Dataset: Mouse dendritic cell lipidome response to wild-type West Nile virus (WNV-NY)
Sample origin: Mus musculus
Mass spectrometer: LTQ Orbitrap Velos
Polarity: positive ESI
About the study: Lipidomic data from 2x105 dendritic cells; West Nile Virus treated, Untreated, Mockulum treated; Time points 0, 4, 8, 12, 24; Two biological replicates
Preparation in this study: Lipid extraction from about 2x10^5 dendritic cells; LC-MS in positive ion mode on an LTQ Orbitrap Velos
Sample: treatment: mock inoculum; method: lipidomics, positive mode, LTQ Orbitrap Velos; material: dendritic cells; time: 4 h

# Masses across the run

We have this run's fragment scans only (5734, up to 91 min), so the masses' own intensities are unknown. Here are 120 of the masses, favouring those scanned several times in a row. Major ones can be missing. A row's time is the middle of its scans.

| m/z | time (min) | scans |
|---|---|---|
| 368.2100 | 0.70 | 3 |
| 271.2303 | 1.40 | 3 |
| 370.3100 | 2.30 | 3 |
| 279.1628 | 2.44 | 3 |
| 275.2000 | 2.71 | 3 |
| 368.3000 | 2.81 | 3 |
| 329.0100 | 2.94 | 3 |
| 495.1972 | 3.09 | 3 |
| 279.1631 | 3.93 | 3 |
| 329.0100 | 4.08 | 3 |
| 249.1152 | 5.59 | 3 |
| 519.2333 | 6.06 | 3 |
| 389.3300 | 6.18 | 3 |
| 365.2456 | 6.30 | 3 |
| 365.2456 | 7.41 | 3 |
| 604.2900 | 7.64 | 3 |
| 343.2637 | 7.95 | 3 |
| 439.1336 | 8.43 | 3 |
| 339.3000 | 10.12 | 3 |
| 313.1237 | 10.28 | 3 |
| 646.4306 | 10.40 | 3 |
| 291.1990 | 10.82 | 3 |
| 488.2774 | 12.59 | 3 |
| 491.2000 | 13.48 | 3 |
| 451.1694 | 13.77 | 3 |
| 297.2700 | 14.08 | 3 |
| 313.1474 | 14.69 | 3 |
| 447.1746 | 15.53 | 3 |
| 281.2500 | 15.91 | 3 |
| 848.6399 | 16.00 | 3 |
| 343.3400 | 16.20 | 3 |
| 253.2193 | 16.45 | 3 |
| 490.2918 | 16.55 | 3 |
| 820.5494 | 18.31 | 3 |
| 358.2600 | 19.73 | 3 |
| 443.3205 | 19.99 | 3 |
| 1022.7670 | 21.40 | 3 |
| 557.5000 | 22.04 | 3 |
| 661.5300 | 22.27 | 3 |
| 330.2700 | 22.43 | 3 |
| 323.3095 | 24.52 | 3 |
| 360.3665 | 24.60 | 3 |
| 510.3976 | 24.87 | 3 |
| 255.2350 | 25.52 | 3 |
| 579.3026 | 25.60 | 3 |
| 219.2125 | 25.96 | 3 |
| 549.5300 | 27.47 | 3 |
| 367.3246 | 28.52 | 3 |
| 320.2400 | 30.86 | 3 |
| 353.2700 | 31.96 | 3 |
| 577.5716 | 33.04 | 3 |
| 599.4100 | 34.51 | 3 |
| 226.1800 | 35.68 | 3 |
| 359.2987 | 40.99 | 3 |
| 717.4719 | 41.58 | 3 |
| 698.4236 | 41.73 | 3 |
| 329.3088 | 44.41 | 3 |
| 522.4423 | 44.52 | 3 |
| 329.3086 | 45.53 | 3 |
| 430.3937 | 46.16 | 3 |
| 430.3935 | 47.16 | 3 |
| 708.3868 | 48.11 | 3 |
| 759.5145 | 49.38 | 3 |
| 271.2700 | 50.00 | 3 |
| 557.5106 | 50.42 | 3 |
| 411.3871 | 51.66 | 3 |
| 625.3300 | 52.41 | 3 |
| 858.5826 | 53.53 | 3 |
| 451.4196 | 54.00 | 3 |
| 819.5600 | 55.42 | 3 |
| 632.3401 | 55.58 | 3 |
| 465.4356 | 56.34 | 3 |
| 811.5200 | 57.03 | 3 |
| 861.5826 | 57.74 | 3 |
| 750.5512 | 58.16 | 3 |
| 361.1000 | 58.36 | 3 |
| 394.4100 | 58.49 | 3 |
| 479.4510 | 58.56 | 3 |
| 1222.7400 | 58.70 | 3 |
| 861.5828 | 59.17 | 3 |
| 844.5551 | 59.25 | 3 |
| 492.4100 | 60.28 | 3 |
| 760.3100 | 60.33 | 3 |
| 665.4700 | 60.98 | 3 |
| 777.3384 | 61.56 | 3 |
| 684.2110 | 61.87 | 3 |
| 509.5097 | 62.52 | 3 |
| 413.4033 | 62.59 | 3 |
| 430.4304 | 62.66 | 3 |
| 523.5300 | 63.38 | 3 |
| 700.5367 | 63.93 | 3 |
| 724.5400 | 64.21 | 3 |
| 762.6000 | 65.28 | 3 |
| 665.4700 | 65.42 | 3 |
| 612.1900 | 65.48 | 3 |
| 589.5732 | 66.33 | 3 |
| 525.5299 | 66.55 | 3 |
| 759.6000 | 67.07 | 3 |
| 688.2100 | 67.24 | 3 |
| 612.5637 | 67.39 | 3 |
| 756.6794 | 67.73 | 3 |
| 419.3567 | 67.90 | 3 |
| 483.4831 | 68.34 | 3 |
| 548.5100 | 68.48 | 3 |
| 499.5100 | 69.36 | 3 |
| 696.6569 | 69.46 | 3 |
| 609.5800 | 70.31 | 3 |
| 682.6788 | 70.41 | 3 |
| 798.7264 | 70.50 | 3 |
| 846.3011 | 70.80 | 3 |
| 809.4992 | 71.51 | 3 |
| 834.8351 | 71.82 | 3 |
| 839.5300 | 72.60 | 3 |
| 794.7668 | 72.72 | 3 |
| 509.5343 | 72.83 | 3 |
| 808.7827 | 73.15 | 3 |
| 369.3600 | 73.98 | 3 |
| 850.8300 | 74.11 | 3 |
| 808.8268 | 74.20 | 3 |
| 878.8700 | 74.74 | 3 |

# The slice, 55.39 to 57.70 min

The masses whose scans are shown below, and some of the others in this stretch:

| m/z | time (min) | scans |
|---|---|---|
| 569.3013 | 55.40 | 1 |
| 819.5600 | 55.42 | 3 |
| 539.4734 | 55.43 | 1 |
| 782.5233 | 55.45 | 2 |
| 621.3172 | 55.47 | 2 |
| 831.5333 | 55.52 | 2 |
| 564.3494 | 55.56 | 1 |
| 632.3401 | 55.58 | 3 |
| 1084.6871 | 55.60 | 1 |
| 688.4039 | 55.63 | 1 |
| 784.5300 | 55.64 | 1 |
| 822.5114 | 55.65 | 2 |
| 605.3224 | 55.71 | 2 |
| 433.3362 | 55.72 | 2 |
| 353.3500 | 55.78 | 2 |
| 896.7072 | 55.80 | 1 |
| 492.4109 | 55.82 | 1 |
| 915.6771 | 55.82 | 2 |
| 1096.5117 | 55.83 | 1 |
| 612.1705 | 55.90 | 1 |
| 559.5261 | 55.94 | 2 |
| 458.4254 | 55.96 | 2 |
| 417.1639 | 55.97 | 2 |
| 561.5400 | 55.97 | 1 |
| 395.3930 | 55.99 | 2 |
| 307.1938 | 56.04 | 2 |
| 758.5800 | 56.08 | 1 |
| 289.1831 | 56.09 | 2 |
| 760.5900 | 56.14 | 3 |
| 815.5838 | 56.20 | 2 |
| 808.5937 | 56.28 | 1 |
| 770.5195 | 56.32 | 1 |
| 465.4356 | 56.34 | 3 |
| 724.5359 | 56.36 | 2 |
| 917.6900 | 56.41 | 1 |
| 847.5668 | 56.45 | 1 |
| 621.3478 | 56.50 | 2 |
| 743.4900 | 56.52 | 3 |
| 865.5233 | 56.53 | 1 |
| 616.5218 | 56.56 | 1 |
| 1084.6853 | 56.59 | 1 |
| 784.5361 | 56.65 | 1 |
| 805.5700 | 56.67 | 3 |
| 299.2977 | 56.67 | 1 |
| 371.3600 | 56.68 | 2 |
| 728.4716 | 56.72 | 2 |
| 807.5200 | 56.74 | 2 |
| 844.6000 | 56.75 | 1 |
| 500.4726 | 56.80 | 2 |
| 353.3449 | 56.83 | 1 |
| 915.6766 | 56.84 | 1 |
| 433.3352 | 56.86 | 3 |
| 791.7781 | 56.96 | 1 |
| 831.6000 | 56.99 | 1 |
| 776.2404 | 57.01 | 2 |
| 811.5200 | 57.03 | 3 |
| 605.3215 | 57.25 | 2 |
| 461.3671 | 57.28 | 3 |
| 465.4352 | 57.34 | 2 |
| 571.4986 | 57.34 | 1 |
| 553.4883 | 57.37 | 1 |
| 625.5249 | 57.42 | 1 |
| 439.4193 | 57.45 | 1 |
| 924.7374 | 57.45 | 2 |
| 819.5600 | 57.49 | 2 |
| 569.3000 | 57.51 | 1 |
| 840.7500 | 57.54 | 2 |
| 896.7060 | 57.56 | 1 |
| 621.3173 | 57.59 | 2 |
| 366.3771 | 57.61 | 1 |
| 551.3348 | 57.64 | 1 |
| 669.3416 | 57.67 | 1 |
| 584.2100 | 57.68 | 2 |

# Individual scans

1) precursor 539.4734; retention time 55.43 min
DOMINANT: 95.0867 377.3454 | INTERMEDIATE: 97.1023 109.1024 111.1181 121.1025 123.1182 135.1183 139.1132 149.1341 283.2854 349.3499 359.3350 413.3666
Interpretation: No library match. Tentative formulas, best first: C32H64N2O2P+, score 0.34. By mass alone: 149.1341 C11H17+, 135.1183 C10H15+, 123.1182 C9H15+, 121.1025 C9H13+, 111.1181 C8H15+, 109.1024 C8H13+, 97.1023 C7H13+, 95.0867 C7H11+.

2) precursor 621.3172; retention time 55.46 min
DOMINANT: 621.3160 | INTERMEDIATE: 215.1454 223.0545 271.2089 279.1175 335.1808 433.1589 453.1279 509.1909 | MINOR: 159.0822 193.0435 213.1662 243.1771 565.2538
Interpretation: C33H51O7P2+; most likely C33H50O7P2 as [M+H]+. No structure assigned. Class: Benzene and substituted derivatives.
Annotated peaks:
621.3160 C33H51O7P2+ precursor
565.2538 C29H43O7P2+ (loss of C4H8)
509.1909 C25H35O7P2+ (loss of C8H16)
453.1279 C21H27O7P2+ (loss of C12H24)
433.1589 C19H31O7P2+ (loss of C14H20)
279.1175 C15H20O3P+
271.2089 C19H27O+
243.1771 C17H23O+
223.0545 C11H12O3P+
215.1454 C15H19O+
213.1662 C16H21+
159.0822 C11H11O+

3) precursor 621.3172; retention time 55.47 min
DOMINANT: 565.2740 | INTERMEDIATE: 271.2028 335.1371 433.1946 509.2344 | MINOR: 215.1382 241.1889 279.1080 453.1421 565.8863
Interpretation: Composition C33H51O7P2+; not identified further. This scan alone may not settle the call. Much of the strong signal is not assigned to this ion.

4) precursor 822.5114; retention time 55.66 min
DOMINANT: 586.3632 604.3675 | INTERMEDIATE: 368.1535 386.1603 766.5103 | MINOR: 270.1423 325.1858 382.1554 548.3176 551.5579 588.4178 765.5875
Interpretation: C48H69N3NaO7+; most likely C48H69N3O7 as [M+Na]+. No structure assigned. This scan alone may not settle the call.
Structure candidates for C48H69N3O7 [M+Na]+, most likely first:
CC(C)(C)c1cc(Cn2c(=O)n(Cc3cc(C(C)(C)C)c(O)c(C(C)(C)C)c3)c(=O)n(Cc3cc(C(C)(C)C)c(O)c(C(C)(C)CO)c3)c2=O)cc(C(C)(C)C)c1O (in silico) (0.05)
CC(C)(C)c1cc(Cn2c(=O)n(Cc3cc(C(C)(C)C)c(O)c(C(C)(C)C)c3)c(=O)n(C(O)c3cc(C(C)(C)C)c(O)c(C(C)(C)C)c3)c2=O)cc(C(C)(C)C)c1O (in silico) (0.03)
CC(C)(C)c1cc(Cn2c(=O)n(Cc3cc(C(C)(C)C)c(O)c(C(C)(C)C)c3)c(=O)n(Cc3cc(C(C)(C)C)c(O)c(C(C)(C)C)c3O)c2=O)cc(C(C)(C)C)c1O (in silico) (0.03)
not listed (0.89)
Annotated peaks:
766.5103 C47H69NNaO6+ (loss of CN2O)
588.4178 C35H55N3NaO3+
586.3632 C37H48NO5+
382.1554 C22H21N3NaO2+

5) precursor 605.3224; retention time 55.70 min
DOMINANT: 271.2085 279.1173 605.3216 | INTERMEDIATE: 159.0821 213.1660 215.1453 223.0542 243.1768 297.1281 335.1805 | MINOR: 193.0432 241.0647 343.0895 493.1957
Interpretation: Bis (2,4-di-tert-butylphenyl) pentaerythritol diphosphite, CC(C)(C)c1ccc(OP2OCC3(CO2)COP(Oc2ccc(C(C)(C)C)cc2C(C)(C)C)OC3)c(C(C)(C)C)c1 or a close isomer (C33H50O6P2, [M+H]+). Class: Benzene and substituted derivatives.
Structure candidates for C33H50O6P2 [M+H]+, most likely first:
Bis (2,4-di-tert-butylphenyl) pentaerythritol diphosphite, CC(C)(C)c1ccc(OP2OCC3(CO2)COP(Oc2ccc(C(C)(C)C)cc2C(C)(C)C)OC3)c(C(C)(C)C)c1 (0.41)
not listed (0.59)
Annotated peaks:
605.3216 C33H51O6P2+ precursor
493.1957 C25H35O6P2+ (loss of C8H16)
343.0895 C15H21O5P2+
279.1173 C15H20O3P+
271.2085 C19H27O+
243.1768 C17H23O+
223.0542 C11H12O3P+
215.1453 C15H19O+
213.1660 C16H21+
159.0821 C11H11O+

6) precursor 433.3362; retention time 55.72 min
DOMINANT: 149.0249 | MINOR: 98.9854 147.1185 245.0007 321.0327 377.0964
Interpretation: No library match. Tentative formulas, best first: C27H45O4+, score 0.19.

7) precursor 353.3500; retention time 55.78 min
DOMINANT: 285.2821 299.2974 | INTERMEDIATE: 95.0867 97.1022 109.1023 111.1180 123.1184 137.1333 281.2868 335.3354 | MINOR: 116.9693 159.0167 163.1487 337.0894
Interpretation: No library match. No confident formula. By mass alone: 137.1333 C10H17+, 123.1184 C9H15+, 111.1180 C8H15+, 109.1023 C8H13+, 97.1022 C7H13+, 95.0867 C7H11+.

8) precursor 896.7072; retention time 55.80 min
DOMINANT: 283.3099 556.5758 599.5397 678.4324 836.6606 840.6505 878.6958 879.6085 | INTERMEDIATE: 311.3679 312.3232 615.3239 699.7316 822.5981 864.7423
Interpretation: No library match. No confident formula. Precursor loses H2O to 878.6958, C4H8 to 840.6505.

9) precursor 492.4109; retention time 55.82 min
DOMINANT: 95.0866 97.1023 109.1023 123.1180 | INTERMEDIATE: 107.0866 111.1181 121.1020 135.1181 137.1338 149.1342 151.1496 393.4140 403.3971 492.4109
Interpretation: Tentative composition C30H54NO4+. This spectrum alone may not be enough to confirm it.
Annotated peaks:
492.4109 C30H54NO4+ precursor
403.3971 C28H51O+ (loss of C2H3NO3)
393.4140 C27H53O+ (loss of C3HNO3)
151.1496 C11H19+
149.1342 C11H17+
137.1338 C10H17+
135.1181 C10H15+
123.1180 C9H15+
121.1020 C9H13+
111.1181 C8H15+
109.1023 C8H13+
107.0866 C8H11+
97.1023 C7H13+
95.0866 C7H11+

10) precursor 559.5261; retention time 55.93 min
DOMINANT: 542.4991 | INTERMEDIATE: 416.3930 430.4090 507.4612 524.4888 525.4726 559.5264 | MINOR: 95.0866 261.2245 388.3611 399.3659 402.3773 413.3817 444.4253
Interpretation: Tentative composition C36H67N2O2+.
Annotated peaks:
559.5264 C36H67N2O2+ precursor
542.4991 C36H64NO2+ (loss of NH3)
524.4888 C36H62NO+ (loss of H2O + NH3)
444.4253 C30H54NO+ (loss of C6H13NO)
430.4090 C29H52NO+ (loss of C7H15NO)
416.3930 C28H50NO+ (loss of C8H17NO)
413.3817 C29H49O+ (loss of C7H18N2O)
402.3773 C27H48NO+ (loss of C9H19NO)
399.3659 C28H47O+ (loss of C8H20N2O)
388.3611 C26H46NO+ (loss of C10H21NO)
95.0866 C7H11+

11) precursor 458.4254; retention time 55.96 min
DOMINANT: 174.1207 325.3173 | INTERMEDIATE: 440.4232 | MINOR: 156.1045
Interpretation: Composition C27H56NO4+; not identified further. This scan alone may not settle the call.

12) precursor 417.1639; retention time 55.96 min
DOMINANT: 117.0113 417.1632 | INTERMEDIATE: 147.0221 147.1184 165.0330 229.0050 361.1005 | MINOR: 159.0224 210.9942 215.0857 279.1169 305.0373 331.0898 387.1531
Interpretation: Tentatively CC(C)(C)c1ccc(OP2OCC3(COP(O)OC3)CO2)c(C(C)(C)C)c1 or a related isomer (C19H30O6P2, [M+H]+).
Structure candidates for C19H30O6P2 [M+H]+, most likely first:
CC(C)(C)c1ccc(OP2OCC3(COP(O)OC3)CO2)c(C(C)(C)C)c1 (0.35)
CC(C)(C)c1cccc(C(C)(C)C)c1OP1OCC2(COP(O)OC2)CO1 (in silico) (0.03)
not listed (0.62)
Annotated peaks:
417.1632 C19H31O6P2+ precursor
387.1531 C18H29O5P2+ (loss of CH2O)
361.1005 C15H23O6P2+ (loss of C4H8)
331.0898 C14H21O5P2+ (loss of C5H10O)
305.0373 C11H15O6P2+ (loss of C8H16)
229.0050 C5H11O6P2+ (loss of C14H20)
215.0857 C10H16O3P+
210.9942 C5H9O5P2+
147.1184 C11H15+
147.0221 C5H8O3P+

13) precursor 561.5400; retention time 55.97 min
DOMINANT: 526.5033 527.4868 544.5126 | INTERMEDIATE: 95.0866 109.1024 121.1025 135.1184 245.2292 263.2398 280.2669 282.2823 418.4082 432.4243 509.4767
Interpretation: Tentative composition C36H69N2O2+.
Annotated peaks:
544.5126 C36H66NO2+ (loss of NH3)
526.5033 C36H64NO+ (loss of H2O + NH3)
432.4243 C29H54NO+ (loss of C7H15NO)
418.4082 C28H52NO+ (loss of C8H17NO)
282.2823 C18H36NO+
280.2669 C18H34NO+
263.2398 C18H31O+
245.2292 C18H29+
135.1184 C10H15+
121.1025 C9H13+
109.1024 C8H13+
95.0866 C7H11+

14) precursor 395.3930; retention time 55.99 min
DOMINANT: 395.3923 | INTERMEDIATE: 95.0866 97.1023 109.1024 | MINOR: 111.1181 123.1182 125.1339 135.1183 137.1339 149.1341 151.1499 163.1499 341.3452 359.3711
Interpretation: C26H51O2+; most likely C26H50O2 as [M+H]+. No structure assigned.
Annotated peaks:
395.3923 C26H51O2+ precursor
359.3711 C26H47+ (loss of 2 H2O)
341.3452 C22H45O2+ (loss of C4H6)
163.1499 C12H19+
151.1499 C11H19+
149.1341 C11H17+
137.1339 C10H17+
135.1183 C10H15+
125.1339 C9H17+
123.1182 C9H15+
111.1181 C8H15+
109.1024 C8H13+
97.1023 C7H13+
95.0866 C7H11+

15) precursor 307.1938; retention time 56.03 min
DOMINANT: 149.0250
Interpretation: C18H27O4+; most likely C18H26O4 as [M+H]+. No structure assigned.
Annotated peaks:
149.0250 C8H5O3+ (loss of C10H22O)

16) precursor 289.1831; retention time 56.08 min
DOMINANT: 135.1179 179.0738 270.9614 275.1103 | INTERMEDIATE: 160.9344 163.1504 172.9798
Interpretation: Tentative composition C18H25O3+.

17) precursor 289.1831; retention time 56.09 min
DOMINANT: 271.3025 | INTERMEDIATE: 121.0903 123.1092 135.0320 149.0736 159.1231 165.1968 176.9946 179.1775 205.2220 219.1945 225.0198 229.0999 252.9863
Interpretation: Tentative composition C18H25O3+. This ion alone may not settle the call. Much of the strong signal is not assigned to this ion.

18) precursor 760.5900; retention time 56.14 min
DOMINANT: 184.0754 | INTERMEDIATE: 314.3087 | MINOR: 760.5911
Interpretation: C42H83NO8P+; most likely C42H82NO8P as [M+H]+. No structure assigned.
Annotated peaks:
760.5911 C42H83NO8P+ precursor
314.3087 C19H40NO2+
184.0754 C5H15NO4P+

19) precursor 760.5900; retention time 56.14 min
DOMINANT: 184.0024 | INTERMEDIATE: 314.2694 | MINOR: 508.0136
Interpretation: Tentative composition C42H83NO8P+. Class: Glycerophospholipids.
Annotated peaks:
184.0024 C3H7NO6P+

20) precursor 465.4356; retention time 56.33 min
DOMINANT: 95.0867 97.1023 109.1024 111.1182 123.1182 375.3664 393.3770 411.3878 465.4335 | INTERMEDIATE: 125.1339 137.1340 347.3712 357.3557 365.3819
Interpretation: Tentative composition C30H57O3+.
Annotated peaks:
465.4335 C30H57O3+ precursor
411.3878 C26H51O3+ (loss of C4H6)
393.3770 C26H49O2+ (loss of C4H8O)
375.3664 C26H47O+ (loss of C4H10O2)
365.3819 C25H49O+ (loss of C5H8O2)
347.3712 C25H47+ (loss of C5H10O3)
137.1340 C10H17+
125.1339 C9H17+
123.1182 C9H15+
111.1182 C8H15+
109.1024 C8H13+
97.1023 C7H13+
95.0867 C7H11+

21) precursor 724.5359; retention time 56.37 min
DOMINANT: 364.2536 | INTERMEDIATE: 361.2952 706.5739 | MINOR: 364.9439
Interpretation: Tentative composition C41H75NO7P+. This scan alone may not settle the call.
Annotated peaks:
364.2536 C21H34NO4+
361.2952 C27H37+

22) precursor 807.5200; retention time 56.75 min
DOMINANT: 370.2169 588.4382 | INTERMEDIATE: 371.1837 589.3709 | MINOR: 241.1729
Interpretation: Tentative composition C48H69N3NaO6+. The selected precursor is its M+1 isotope peak.

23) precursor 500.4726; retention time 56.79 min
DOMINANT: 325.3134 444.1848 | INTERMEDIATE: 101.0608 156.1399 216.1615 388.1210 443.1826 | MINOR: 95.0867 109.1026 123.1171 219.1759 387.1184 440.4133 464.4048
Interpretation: Tentative composition C30H62NO4+.

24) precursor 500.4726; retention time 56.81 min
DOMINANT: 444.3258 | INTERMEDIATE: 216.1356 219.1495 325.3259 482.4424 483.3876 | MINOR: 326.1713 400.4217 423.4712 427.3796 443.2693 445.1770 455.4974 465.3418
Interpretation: Tentative composition C30H62NO4+. Much of the strong signal is not assigned to this ion.

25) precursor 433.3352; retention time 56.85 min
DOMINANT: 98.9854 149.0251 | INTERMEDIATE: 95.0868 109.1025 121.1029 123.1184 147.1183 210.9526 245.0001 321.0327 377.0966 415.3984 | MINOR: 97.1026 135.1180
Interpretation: Tentative composition C27H45O4+.
Annotated peaks:
149.0251 C8H5O3+
147.1183 C11H15+
135.1180 C10H15+
123.1184 C9H15+
121.1029 C9H13+
109.1025 C8H13+
97.1026 C7H13+
95.0868 C7H11+

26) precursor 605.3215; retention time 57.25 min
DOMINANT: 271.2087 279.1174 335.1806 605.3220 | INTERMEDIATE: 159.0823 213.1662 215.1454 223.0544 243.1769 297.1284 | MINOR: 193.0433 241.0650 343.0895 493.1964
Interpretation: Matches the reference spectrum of Bis (2,4-di-tert-butylphenyl) pentaerythritol diphosphite. Formula C33H50O6P2, ion [M+H]+, structure CC(C)(C)c1ccc(OP2OCC3(CO2)COP(Oc2ccc(C(C)(C)C)cc2C(C)(C)C)OC3)c(C(C)(C)C)c1.
Annotated peaks:
605.3220 C33H51O6P2+ precursor
279.1174 C15H20O3P+
271.2087 C19H27O+
243.1769 C17H23O+
223.0544 C11H12O3P+
215.1454 C15H19O+
213.1662 C16H21+
159.0823 C11H11O+

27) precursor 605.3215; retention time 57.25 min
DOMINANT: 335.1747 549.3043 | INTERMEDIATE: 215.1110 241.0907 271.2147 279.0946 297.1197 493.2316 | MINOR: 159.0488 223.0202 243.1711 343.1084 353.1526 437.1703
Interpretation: Likely Bis (2,4-di-tert-butylphenyl) pentaerythritol diphosphite, CC(C)(C)c1ccc(OP2OCC3(CO2)COP(Oc2ccc(C(C)(C)C)cc2C(C)(C)C)OC3)c(C(C)(C)C)c1 (C33H50O6P2, [M+H]+). This scan alone may not settle the call.
Structure candidates for C33H50O6P2 [M+H]+, most likely first:
Bis (2,4-di-tert-butylphenyl) pentaerythritol diphosphite, CC(C)(C)c1ccc(OP2OCC3(CO2)COP(Oc2ccc(C(C)(C)C)cc2C(C)(C)C)OC3)c(C(C)(C)C)c1 (0.73)
not listed (0.27)
Annotated peaks:
493.2316 C26H39O5P2+ (loss of C7H12O)
437.1703 C22H31O5P2+ (loss of C11H20O)

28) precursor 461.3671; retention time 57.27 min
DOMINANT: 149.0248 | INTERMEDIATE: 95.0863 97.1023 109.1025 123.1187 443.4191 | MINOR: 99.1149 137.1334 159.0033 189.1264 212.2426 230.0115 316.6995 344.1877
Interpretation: Tentative composition C29H49O4+. Class: Benzene and substituted derivatives. This scan alone may not settle the call.
Structure candidates for C29H48O4 [M+H]+, most likely first:
2-henicosoxycarbonylbenzoic acid, CCCCCCCCCCCCCCCCCCCCCOC(=O)c1ccccc1C(=O)O (0.08)
1-O-decyl 2-O-undecyl benzene-1,2-dicarboxylate, CCCCCCCCCCCOC(=O)c1ccccc1C(=O)OCCCCCCCCCC (0.05)
not listed (0.87)
Annotated peaks:
149.0248 C8H5O3+
137.1334 C10H17+
123.1187 C9H15+
109.1025 C8H13+
97.1023 C7H13+
95.0863 C7H11+

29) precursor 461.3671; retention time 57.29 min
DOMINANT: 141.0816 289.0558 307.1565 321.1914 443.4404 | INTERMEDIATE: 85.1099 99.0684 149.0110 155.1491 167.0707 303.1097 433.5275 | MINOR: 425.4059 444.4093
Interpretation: Tentative composition C29H49O4+. This scan alone may not settle the call. Much of the strong signal is not assigned to this ion.

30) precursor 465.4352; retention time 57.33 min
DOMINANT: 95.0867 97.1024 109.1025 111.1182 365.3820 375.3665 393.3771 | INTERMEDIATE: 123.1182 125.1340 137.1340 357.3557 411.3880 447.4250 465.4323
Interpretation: Tentative composition C30H57O3+.
Annotated peaks:
465.4323 C30H57O3+ precursor
447.4250 C30H55O2+ (loss of H2O)
411.3880 C26H51O3+ (loss of C4H6)
393.3771 C26H49O2+ (loss of C4H8O)
375.3665 C26H47O+ (loss of C4H10O2)
365.3820 C25H49O+ (loss of C5H8O2)
137.1340 C10H17+
125.1340 C9H17+
123.1182 C9H15+
111.1182 C8H15+
109.1025 C8H13+
97.1024 C7H13+
95.0867 C7H11+

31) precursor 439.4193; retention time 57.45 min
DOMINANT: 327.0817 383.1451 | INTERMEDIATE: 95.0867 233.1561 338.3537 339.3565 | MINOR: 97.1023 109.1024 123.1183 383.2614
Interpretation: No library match. No confident formula. By mass alone: 109.1024 C8H13+, 95.0867 C7H11+.

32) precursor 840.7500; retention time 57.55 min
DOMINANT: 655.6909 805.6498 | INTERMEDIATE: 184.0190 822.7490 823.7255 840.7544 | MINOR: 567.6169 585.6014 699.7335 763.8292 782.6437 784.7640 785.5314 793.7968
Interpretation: Tentative composition C54H98NO5+.

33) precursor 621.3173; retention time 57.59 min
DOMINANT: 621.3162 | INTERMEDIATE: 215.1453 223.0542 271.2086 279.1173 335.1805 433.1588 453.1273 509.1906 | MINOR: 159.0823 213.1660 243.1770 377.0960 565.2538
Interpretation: C33H51O7P2+; most likely C33H50O7P2 as [M+H]+. No structure assigned. Class: Benzene and substituted derivatives.
Annotated peaks:
621.3162 C33H51O7P2+ precursor
565.2538 C29H43O7P2+ (loss of C4H8)
509.1906 C25H35O7P2+ (loss of C8H16)
453.1273 C21H27O7P2+ (loss of C12H24)
433.1588 C19H31O7P2+ (loss of C14H20)
377.0960 C15H23O7P2+
279.1173 C15H20O3P+
271.2086 C19H27O+
243.1770 C17H23O+
223.0542 C11H12O3P+
215.1453 C15H19O+
213.1660 C16H21+
159.0823 C11H11O+

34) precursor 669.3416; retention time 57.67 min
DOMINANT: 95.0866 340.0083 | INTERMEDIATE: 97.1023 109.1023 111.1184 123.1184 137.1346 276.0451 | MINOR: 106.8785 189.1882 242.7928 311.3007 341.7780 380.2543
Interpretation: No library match. No confident formula. By mass alone: 137.1346 C10H17+, 123.1184 C9H15+, 111.1184 C8H15+, 109.1023 C8H13+, 97.1023 C7H13+, 95.0866 C7H11+.

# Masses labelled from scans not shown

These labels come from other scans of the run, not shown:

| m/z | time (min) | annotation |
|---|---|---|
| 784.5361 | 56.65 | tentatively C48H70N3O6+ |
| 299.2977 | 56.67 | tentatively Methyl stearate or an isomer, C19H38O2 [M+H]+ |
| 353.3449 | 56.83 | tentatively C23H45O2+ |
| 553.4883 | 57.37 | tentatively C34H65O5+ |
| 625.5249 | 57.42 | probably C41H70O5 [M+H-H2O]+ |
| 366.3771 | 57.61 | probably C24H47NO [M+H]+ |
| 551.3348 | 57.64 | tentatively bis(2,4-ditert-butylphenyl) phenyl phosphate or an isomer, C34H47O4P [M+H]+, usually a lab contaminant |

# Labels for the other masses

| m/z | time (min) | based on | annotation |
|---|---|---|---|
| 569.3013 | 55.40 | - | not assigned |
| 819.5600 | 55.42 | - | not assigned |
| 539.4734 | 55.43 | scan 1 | not assigned |
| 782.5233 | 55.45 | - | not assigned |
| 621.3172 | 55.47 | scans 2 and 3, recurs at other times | probably C33H50O7P2 [M+H]+ (perhaps background, or a peak's tail) |
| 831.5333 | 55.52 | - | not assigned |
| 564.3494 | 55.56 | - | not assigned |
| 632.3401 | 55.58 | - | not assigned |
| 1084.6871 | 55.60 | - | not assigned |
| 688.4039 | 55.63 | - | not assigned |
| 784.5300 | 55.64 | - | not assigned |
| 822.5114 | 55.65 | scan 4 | probably C48H69N3O7 [M+Na]+ |
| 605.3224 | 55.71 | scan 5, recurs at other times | Bis (2,4-di-tert-butylphenyl) pentaerythritol diphosphite or an isomer, C33H50O6P2 [M+H]+, usually a lab contaminant (perhaps background, or a peak's tail) |
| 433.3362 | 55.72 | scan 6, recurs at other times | not assigned (perhaps background, or a peak's tail) |
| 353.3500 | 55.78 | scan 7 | not assigned |
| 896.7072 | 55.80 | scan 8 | not assigned |
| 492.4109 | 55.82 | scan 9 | tentatively C30H54NO4+ |
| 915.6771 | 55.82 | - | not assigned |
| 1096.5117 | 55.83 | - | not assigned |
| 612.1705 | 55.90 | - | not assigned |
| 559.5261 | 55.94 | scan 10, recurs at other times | tentatively C36H67N2O2+ (perhaps background, or a peak's tail) |
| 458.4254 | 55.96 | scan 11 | probably C27H56NO4+ |
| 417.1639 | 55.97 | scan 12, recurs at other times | tentatively CC(C)(C)c1ccc(OP2OCC3(COP(O)OC3)CO2)c(C(C)(C)C)c1 or an isomer, C19H30O6P2 [M+H]+, usually a lab contaminant (perhaps background, or a peak's tail) |
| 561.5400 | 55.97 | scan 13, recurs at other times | tentatively C36H69N2O2+ (perhaps background, or a peak's tail) |
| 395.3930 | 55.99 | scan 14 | probably C26H50O2 [M+H]+ |
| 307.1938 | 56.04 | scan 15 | probably C18H26O4 [M+H]+ |
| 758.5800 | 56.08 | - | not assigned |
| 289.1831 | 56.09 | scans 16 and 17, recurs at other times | tentatively C18H25O3+ (perhaps background, or a peak's tail) |
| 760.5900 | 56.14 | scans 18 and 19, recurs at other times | probably C42H82NO8P [M+H]+ (perhaps background, or a peak's tail) |
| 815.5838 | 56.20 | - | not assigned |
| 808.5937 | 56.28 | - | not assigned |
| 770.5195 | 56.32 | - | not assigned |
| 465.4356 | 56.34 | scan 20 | tentatively C30H57O3+ |
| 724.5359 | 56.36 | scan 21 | tentatively C41H75NO7P+ |
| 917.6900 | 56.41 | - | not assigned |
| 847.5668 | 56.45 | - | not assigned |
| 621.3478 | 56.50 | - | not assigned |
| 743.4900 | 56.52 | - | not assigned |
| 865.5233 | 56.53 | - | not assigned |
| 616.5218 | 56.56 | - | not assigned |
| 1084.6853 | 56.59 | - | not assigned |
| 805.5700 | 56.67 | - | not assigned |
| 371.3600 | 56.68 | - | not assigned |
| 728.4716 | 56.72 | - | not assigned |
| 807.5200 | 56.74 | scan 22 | perhaps an isotope peak of C48H69N3NaO6+ |
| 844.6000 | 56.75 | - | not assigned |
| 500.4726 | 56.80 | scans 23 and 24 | tentatively C30H62NO4+ |
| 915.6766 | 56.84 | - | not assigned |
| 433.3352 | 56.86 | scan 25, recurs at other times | tentatively C27H45O4+ (perhaps background, or a peak's tail) |
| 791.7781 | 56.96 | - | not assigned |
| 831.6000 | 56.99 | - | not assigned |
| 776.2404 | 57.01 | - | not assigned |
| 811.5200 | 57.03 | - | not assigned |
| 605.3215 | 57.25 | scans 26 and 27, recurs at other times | putatively Bis (2,4-di-tert-butylphenyl) pentaerythritol diphosphite, C33H50O6P2 [M+H]+, usually a lab contaminant (perhaps background, or a peak's tail) |
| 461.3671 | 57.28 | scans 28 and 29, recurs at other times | tentatively C29H49O4+ (perhaps background, or a peak's tail) |
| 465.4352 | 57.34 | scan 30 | tentatively C30H57O3+ |
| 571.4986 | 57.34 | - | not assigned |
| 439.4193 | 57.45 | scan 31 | not assigned |
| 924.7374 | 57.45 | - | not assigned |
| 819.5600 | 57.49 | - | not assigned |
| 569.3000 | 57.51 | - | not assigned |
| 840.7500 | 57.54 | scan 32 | tentatively C54H98NO5+ |
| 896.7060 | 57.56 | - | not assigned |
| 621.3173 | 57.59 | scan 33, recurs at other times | probably C33H50O7P2 [M+H]+ (perhaps background, or a peak's tail) |
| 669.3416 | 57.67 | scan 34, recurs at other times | not assigned (perhaps background, or a peak's tail) |
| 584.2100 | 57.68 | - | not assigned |